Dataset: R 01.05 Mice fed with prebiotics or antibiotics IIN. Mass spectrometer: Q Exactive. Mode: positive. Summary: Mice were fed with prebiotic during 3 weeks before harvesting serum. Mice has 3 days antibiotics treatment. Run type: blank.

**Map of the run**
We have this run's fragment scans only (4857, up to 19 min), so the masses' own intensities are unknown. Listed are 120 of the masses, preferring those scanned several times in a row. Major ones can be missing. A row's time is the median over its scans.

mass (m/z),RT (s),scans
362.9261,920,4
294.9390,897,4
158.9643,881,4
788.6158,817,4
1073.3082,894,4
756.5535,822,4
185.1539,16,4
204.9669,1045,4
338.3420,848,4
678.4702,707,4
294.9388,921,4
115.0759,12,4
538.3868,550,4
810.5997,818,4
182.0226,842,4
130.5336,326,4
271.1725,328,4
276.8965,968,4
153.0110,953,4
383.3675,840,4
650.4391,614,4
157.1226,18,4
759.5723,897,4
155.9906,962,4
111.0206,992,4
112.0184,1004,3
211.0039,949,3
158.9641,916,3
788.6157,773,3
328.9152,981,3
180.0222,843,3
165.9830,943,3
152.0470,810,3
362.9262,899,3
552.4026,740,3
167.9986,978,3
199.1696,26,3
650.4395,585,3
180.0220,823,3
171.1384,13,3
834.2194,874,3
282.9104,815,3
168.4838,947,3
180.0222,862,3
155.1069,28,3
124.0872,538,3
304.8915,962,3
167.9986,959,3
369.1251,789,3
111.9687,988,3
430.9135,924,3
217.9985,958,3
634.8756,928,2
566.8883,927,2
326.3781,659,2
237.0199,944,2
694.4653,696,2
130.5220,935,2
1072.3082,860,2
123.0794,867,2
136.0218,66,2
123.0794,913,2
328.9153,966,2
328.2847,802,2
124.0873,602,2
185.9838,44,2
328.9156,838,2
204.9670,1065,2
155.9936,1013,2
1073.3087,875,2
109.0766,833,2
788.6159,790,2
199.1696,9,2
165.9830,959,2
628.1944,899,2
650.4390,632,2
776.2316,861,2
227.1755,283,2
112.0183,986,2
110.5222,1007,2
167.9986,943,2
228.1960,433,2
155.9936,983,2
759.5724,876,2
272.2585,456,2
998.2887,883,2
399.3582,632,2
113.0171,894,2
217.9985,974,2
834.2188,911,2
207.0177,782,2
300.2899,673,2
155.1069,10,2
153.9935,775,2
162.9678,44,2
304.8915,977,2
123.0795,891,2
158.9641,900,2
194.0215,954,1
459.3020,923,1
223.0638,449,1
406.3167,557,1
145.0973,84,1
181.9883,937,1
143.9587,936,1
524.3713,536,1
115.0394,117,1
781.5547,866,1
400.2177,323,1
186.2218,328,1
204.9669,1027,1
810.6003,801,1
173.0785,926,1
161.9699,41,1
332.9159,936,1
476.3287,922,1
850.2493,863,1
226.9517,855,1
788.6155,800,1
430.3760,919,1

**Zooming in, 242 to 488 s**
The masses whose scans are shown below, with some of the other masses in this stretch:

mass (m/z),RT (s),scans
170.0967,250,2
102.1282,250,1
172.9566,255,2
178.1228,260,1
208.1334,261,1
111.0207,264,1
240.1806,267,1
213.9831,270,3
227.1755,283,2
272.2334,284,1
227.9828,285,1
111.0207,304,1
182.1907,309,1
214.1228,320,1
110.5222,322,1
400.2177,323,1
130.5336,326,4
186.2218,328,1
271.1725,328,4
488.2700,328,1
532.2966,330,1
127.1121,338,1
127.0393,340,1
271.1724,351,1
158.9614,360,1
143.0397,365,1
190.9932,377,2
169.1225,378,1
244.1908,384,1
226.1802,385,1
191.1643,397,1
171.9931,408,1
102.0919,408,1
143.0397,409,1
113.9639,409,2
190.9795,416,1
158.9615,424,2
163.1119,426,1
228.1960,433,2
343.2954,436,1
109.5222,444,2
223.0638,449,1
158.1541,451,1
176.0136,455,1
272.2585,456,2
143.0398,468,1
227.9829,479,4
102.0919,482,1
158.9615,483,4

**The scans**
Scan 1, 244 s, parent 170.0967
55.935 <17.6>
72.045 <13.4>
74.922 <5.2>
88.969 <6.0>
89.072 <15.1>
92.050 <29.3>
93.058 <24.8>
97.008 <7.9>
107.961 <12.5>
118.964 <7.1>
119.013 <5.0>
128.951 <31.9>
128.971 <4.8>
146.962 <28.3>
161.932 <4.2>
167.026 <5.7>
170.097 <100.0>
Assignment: Ion formula probably C12H12N+.

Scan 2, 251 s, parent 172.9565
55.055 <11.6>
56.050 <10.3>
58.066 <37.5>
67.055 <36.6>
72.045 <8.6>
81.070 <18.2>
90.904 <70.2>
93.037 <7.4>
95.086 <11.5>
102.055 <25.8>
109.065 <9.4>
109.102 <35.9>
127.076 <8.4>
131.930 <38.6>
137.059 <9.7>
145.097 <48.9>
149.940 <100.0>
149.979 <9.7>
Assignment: Likely inorganic or metal-containing ion. Estimated probability 0.80.

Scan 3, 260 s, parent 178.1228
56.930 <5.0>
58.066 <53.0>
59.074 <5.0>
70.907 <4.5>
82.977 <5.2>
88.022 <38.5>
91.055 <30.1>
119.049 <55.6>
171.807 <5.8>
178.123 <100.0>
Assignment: Composition C11H16NO+; not identified further. Estimated probability 1.00.
Structure candidates for C11H16NO [M]+, most likely first: (3-formylphenyl)methyl-trimethylazanium, C[N+](C)(C)Cc1cccc(C=O)c1: 0.34; (2-formylphenyl)methyl-trimethylazanium, C[N+](C)(C)Cc1ccccc1C=O: 0.27; trimethyl(phenacyl)azanium, C[N+](C)(C)CC(=O)c1ccccc1: 0.16; (4-formylphenyl)methyl-trimethylazanium, C[N+](C)(C)Cc1ccc(C=O)cc1: 0.04; other: 0.19
Peak formulas, by exact mass: 58.066 = C3H8N+; 91.055 = C7H7+ (C4H9NO lost); 119.049 = C8H7O+ (C3H9N lost); 178.123 = C11H16NO+ (precursor)

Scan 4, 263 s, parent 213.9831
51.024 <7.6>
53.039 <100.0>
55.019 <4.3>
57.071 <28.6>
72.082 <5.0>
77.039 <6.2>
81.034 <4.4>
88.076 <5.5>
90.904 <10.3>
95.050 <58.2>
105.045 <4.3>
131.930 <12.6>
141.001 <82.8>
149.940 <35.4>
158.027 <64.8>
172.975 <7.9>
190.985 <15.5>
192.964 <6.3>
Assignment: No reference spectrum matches. Formula: undetermined.

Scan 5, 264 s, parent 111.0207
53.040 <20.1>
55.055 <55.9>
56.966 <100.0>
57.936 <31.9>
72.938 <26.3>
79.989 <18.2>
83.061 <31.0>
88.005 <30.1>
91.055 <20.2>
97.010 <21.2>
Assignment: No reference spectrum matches. Formula: undetermined.

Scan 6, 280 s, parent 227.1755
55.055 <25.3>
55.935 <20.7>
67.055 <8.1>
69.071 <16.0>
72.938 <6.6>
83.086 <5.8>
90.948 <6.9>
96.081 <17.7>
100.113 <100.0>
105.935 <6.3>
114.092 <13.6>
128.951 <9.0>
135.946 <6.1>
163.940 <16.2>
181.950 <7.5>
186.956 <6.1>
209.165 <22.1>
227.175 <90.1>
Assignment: Composition C12H23N2O2+; not identified further. Estimated probability 0.97.
Peak formulas, by exact mass: 55.055 = C4H7+; 67.055 = C5H7+; 69.071 = C5H9+; 83.086 = C6H11+; 96.081 = C6H10N+; 100.113 = C6H14N+; 114.092 = C6H12NO+; 209.165 = C12H21N2O+ (H2O lost); 227.175 = C12H23N2O2+ (precursor)

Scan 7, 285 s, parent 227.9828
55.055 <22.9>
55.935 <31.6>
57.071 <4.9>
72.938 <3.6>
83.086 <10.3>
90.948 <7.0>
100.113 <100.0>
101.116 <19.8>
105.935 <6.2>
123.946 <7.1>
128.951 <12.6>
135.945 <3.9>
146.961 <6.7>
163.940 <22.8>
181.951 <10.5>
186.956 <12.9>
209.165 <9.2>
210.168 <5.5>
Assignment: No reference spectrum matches. Formula: undetermined.

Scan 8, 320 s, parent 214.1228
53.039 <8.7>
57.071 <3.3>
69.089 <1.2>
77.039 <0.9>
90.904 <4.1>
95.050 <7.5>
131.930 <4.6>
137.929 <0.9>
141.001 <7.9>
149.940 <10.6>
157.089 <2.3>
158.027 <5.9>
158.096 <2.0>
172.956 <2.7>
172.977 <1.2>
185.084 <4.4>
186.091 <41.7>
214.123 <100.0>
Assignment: Composition C14H16NO+; not identified further. Estimated probability 0.98.
Peak formulas, by exact mass: 53.039 = C4H5+; 57.071 = C4H9+; 95.050 = C6H7O+; 158.096 = C11H12N+ (C3H4O lost); 185.084 = C12H11NO+•; 186.091 = C12H12NO+ (C2H4 lost); 214.123 = C14H16NO+ (precursor)

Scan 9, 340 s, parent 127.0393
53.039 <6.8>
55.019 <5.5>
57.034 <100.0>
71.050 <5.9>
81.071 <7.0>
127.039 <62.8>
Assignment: Ion formula probably C6H7O3+. Estimated probability 0.58.
Peak formulas, by exact mass: 53.039 = C4H5+ (C2H2O3 lost); 55.019 = C3H3O+ (C3H4O2 lost); 57.034 = C3H5O+ (C3H2O2 lost); 71.050 = C4H7O+ (C2O2 lost); 127.039 = C6H7O3+ (precursor)

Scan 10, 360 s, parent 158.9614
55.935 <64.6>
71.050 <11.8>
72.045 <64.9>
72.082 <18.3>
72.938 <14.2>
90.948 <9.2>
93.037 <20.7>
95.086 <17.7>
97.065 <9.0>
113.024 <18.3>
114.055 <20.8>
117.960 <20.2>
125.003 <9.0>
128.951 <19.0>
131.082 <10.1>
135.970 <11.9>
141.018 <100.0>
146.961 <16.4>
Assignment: Likely salt cluster ion. Estimated probability 0.97.

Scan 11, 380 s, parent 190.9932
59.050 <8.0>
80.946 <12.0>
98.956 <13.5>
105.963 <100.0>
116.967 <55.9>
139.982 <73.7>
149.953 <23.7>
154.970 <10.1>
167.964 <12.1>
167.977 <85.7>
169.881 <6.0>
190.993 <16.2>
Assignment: Likely inorganic or metal-containing ion. Estimated probability 0.80.

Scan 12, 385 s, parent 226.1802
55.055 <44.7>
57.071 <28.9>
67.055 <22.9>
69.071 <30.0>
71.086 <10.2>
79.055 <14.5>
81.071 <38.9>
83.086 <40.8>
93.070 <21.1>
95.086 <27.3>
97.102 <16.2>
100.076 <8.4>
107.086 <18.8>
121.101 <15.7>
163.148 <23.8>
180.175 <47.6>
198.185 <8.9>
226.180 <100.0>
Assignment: Composition C13H24NO2+; not identified further. Estimated probability 1.00.
Peak formulas, by exact mass: 55.055 = C4H7+; 57.071 = C4H9+; 67.055 = C5H7+; 69.071 = C5H9+; 71.086 = C5H11+; 79.055 = C6H7+; 81.071 = C6H9+; 83.086 = C6H11+; 93.070 = C7H9+; 95.086 = C7H11+; 97.102 = C7H13+; 100.076 = C5H10NO+; 107.086 = C8H11+; 121.101 = C9H13+; 163.148 = C12H19+ (CH5NO2 lost); 180.175 = C12H22N+ (CH2O2 lost); 226.180 = C13H24NO2+ (precursor)

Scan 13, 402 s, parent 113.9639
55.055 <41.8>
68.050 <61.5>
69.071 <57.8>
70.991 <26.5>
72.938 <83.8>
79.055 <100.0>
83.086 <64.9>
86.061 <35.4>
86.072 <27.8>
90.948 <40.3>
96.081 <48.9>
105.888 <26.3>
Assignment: Reads as iron adduct ion (FeC2H4NO+). This scan alone may not settle the call. Estimated probability 0.95.

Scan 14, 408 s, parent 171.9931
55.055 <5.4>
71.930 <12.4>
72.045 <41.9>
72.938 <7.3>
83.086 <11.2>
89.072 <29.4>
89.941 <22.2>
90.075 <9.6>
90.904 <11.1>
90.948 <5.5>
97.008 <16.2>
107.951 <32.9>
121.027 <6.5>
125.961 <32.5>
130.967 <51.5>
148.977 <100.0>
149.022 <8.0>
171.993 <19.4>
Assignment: Likely inorganic or metal-containing ion. Estimated probability 0.80.

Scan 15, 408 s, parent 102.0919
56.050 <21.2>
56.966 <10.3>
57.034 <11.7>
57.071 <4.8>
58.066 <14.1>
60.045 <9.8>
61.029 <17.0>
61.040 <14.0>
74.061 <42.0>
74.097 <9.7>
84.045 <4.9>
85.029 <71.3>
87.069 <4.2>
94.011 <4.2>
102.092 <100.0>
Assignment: Composition C5H12NO+; not identified further.

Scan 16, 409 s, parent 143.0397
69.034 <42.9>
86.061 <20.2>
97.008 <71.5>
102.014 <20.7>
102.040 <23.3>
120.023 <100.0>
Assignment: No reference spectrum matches. Formula: undetermined.

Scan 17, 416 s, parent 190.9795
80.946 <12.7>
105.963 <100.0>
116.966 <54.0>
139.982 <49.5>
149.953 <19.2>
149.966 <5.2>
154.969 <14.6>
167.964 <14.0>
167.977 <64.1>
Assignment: Likely inorganic or metal-containing ion. Estimated probability 0.80.

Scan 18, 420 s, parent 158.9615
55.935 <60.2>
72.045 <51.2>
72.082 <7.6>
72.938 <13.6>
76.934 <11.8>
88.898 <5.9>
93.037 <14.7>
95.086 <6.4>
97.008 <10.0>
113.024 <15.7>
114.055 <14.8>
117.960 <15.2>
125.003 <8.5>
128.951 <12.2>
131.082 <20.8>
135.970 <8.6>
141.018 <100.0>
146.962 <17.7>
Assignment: Likely salt cluster ion. This scan alone may not settle the call. Estimated probability 0.95.

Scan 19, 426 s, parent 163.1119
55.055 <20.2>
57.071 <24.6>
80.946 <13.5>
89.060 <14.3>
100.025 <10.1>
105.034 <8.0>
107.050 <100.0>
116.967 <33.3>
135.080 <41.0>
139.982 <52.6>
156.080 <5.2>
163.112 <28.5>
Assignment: Composition C11H15O+; not identified further. Estimated probability 0.95.
Peak formulas, by exact mass: 55.055 = C4H7+; 57.071 = C4H9+; 105.034 = C7H5O+ (C4H10 lost); 107.050 = C7H7O+ (C4H8 lost); 135.080 = C9H11O+ (C2H4 lost); 163.112 = C11H15O+ (precursor)

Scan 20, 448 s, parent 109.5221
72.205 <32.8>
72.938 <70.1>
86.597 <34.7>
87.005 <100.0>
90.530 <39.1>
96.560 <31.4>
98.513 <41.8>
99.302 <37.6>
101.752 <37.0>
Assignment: Likely inorganic or metal-containing ion. This scan alone may not settle the call. Estimated probability 0.78.

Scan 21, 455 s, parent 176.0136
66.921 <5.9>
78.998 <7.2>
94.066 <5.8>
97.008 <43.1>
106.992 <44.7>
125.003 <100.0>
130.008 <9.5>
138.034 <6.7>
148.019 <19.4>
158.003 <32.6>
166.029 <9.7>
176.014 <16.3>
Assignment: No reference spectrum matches. Formula: undetermined. Losses from the precursor: H2O to 158.003, CO to 148.019.

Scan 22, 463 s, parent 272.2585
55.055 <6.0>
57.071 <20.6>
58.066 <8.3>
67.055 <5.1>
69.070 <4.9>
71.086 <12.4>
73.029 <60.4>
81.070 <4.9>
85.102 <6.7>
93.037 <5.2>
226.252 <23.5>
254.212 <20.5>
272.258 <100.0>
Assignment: Composition C16H34NO2+; not identified further. Estimated probability 0.99.
Peak formulas, by exact mass: 55.055 = C4H7+; 57.071 = C4H9+; 58.066 = C3H8N+; 67.055 = C5H7+; 69.070 = C5H9+; 71.086 = C5H11+; 73.029 = C3H5O2+; 81.070 = C6H9+; 85.102 = C6H13+; 272.258 = C16H34NO2+ (precursor)

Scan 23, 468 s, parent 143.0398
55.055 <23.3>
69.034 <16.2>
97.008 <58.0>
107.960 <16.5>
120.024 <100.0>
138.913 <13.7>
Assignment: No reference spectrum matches. Formula: undetermined.

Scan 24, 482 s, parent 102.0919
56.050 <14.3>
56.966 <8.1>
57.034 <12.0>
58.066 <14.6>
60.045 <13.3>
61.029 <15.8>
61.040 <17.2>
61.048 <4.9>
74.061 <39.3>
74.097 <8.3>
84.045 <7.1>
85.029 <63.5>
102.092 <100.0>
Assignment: Composition C5H12NO+; not identified further.

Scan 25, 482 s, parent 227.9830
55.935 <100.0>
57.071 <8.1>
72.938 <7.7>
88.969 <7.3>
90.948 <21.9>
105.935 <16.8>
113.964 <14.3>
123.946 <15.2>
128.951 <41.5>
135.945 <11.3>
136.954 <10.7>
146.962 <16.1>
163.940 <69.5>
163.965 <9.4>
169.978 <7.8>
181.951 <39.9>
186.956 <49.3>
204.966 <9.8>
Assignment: Likely inorganic or metal-containing ion. Estimated probability 0.80.

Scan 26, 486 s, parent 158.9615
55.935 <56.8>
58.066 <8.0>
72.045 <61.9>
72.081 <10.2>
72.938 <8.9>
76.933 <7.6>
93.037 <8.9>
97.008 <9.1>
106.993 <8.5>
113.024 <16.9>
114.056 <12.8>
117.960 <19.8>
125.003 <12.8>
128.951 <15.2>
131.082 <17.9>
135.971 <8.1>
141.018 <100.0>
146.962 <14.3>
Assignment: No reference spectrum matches. Formula: undetermined. Losses from the precursor: CH2O to 128.951.

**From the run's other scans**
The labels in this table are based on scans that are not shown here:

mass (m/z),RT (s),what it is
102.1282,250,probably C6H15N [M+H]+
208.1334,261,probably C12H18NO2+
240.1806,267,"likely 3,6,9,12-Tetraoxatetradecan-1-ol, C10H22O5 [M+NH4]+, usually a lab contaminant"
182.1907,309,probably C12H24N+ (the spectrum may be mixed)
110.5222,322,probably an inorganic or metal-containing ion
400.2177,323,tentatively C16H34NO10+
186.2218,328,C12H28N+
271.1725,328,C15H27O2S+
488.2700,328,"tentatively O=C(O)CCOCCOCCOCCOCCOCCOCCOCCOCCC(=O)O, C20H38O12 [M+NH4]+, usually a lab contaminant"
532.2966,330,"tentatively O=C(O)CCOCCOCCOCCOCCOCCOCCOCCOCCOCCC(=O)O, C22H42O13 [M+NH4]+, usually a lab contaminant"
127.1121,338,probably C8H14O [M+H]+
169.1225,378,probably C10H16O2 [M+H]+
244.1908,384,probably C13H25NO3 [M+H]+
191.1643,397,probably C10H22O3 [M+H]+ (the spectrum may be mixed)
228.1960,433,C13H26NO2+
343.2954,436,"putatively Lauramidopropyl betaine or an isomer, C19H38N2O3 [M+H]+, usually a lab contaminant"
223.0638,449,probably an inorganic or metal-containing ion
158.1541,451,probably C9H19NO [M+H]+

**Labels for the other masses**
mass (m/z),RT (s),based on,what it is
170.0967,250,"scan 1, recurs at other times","tentatively C12H12N+ (perhaps background, or a peak's tail)"
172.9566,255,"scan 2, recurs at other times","probably an inorganic or metal-containing ion (perhaps background, or a peak's tail)"
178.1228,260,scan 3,C11H16NO+
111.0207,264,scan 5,unassigned
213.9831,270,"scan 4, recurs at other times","unassigned (perhaps background, or a peak's tail)"
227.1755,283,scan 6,C12H23N2O2+
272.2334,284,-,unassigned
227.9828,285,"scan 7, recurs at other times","unassigned (perhaps background, or a peak's tail)"
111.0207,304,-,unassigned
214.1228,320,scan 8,C14H16NO+
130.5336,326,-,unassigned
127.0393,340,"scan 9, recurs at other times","tentatively C6H7O3+ (perhaps background, or a peak's tail)"
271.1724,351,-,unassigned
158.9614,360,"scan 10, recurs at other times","probably a salt cluster ion (perhaps background, or a peak's tail)"
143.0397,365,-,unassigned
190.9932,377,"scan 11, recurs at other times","probably an inorganic or metal-containing ion (perhaps background, or a peak's tail)"
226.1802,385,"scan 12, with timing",probably [M+H-H2O]+ of the molecule that gives 244.1908 (C13H25NO3)
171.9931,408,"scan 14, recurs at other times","probably an inorganic or metal-containing ion (perhaps background, or a peak's tail)"
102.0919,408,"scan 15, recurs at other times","probably C5H12NO+ (perhaps background, or a peak's tail)"
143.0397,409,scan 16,unassigned
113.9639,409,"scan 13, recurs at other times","probably an iron adduct ion (perhaps background, or a peak's tail)"
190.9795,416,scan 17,probably an inorganic or metal-containing ion
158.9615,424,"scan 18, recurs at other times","probably a salt cluster ion (perhaps background, or a peak's tail)"
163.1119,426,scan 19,C11H15O+
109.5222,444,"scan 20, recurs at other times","probably an inorganic or metal-containing ion (perhaps background, or a peak's tail)"
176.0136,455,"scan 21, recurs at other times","unassigned (perhaps background, or a peak's tail)"
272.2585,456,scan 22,C16H34NO2+
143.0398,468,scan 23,unassigned
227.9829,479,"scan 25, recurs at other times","probably an inorganic or metal-containing ion (perhaps background, or a peak's tail)"
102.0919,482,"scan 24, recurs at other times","probably C5H12NO+ (perhaps background, or a peak's tail)"
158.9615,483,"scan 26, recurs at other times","unassigned (perhaps background, or a peak's tail)"

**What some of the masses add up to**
- At 384 s, 2 masses probably come from one molecule, C13H25NO3: 244.1908 [M+H]+ and 226.1802 [M+H-H2O]+.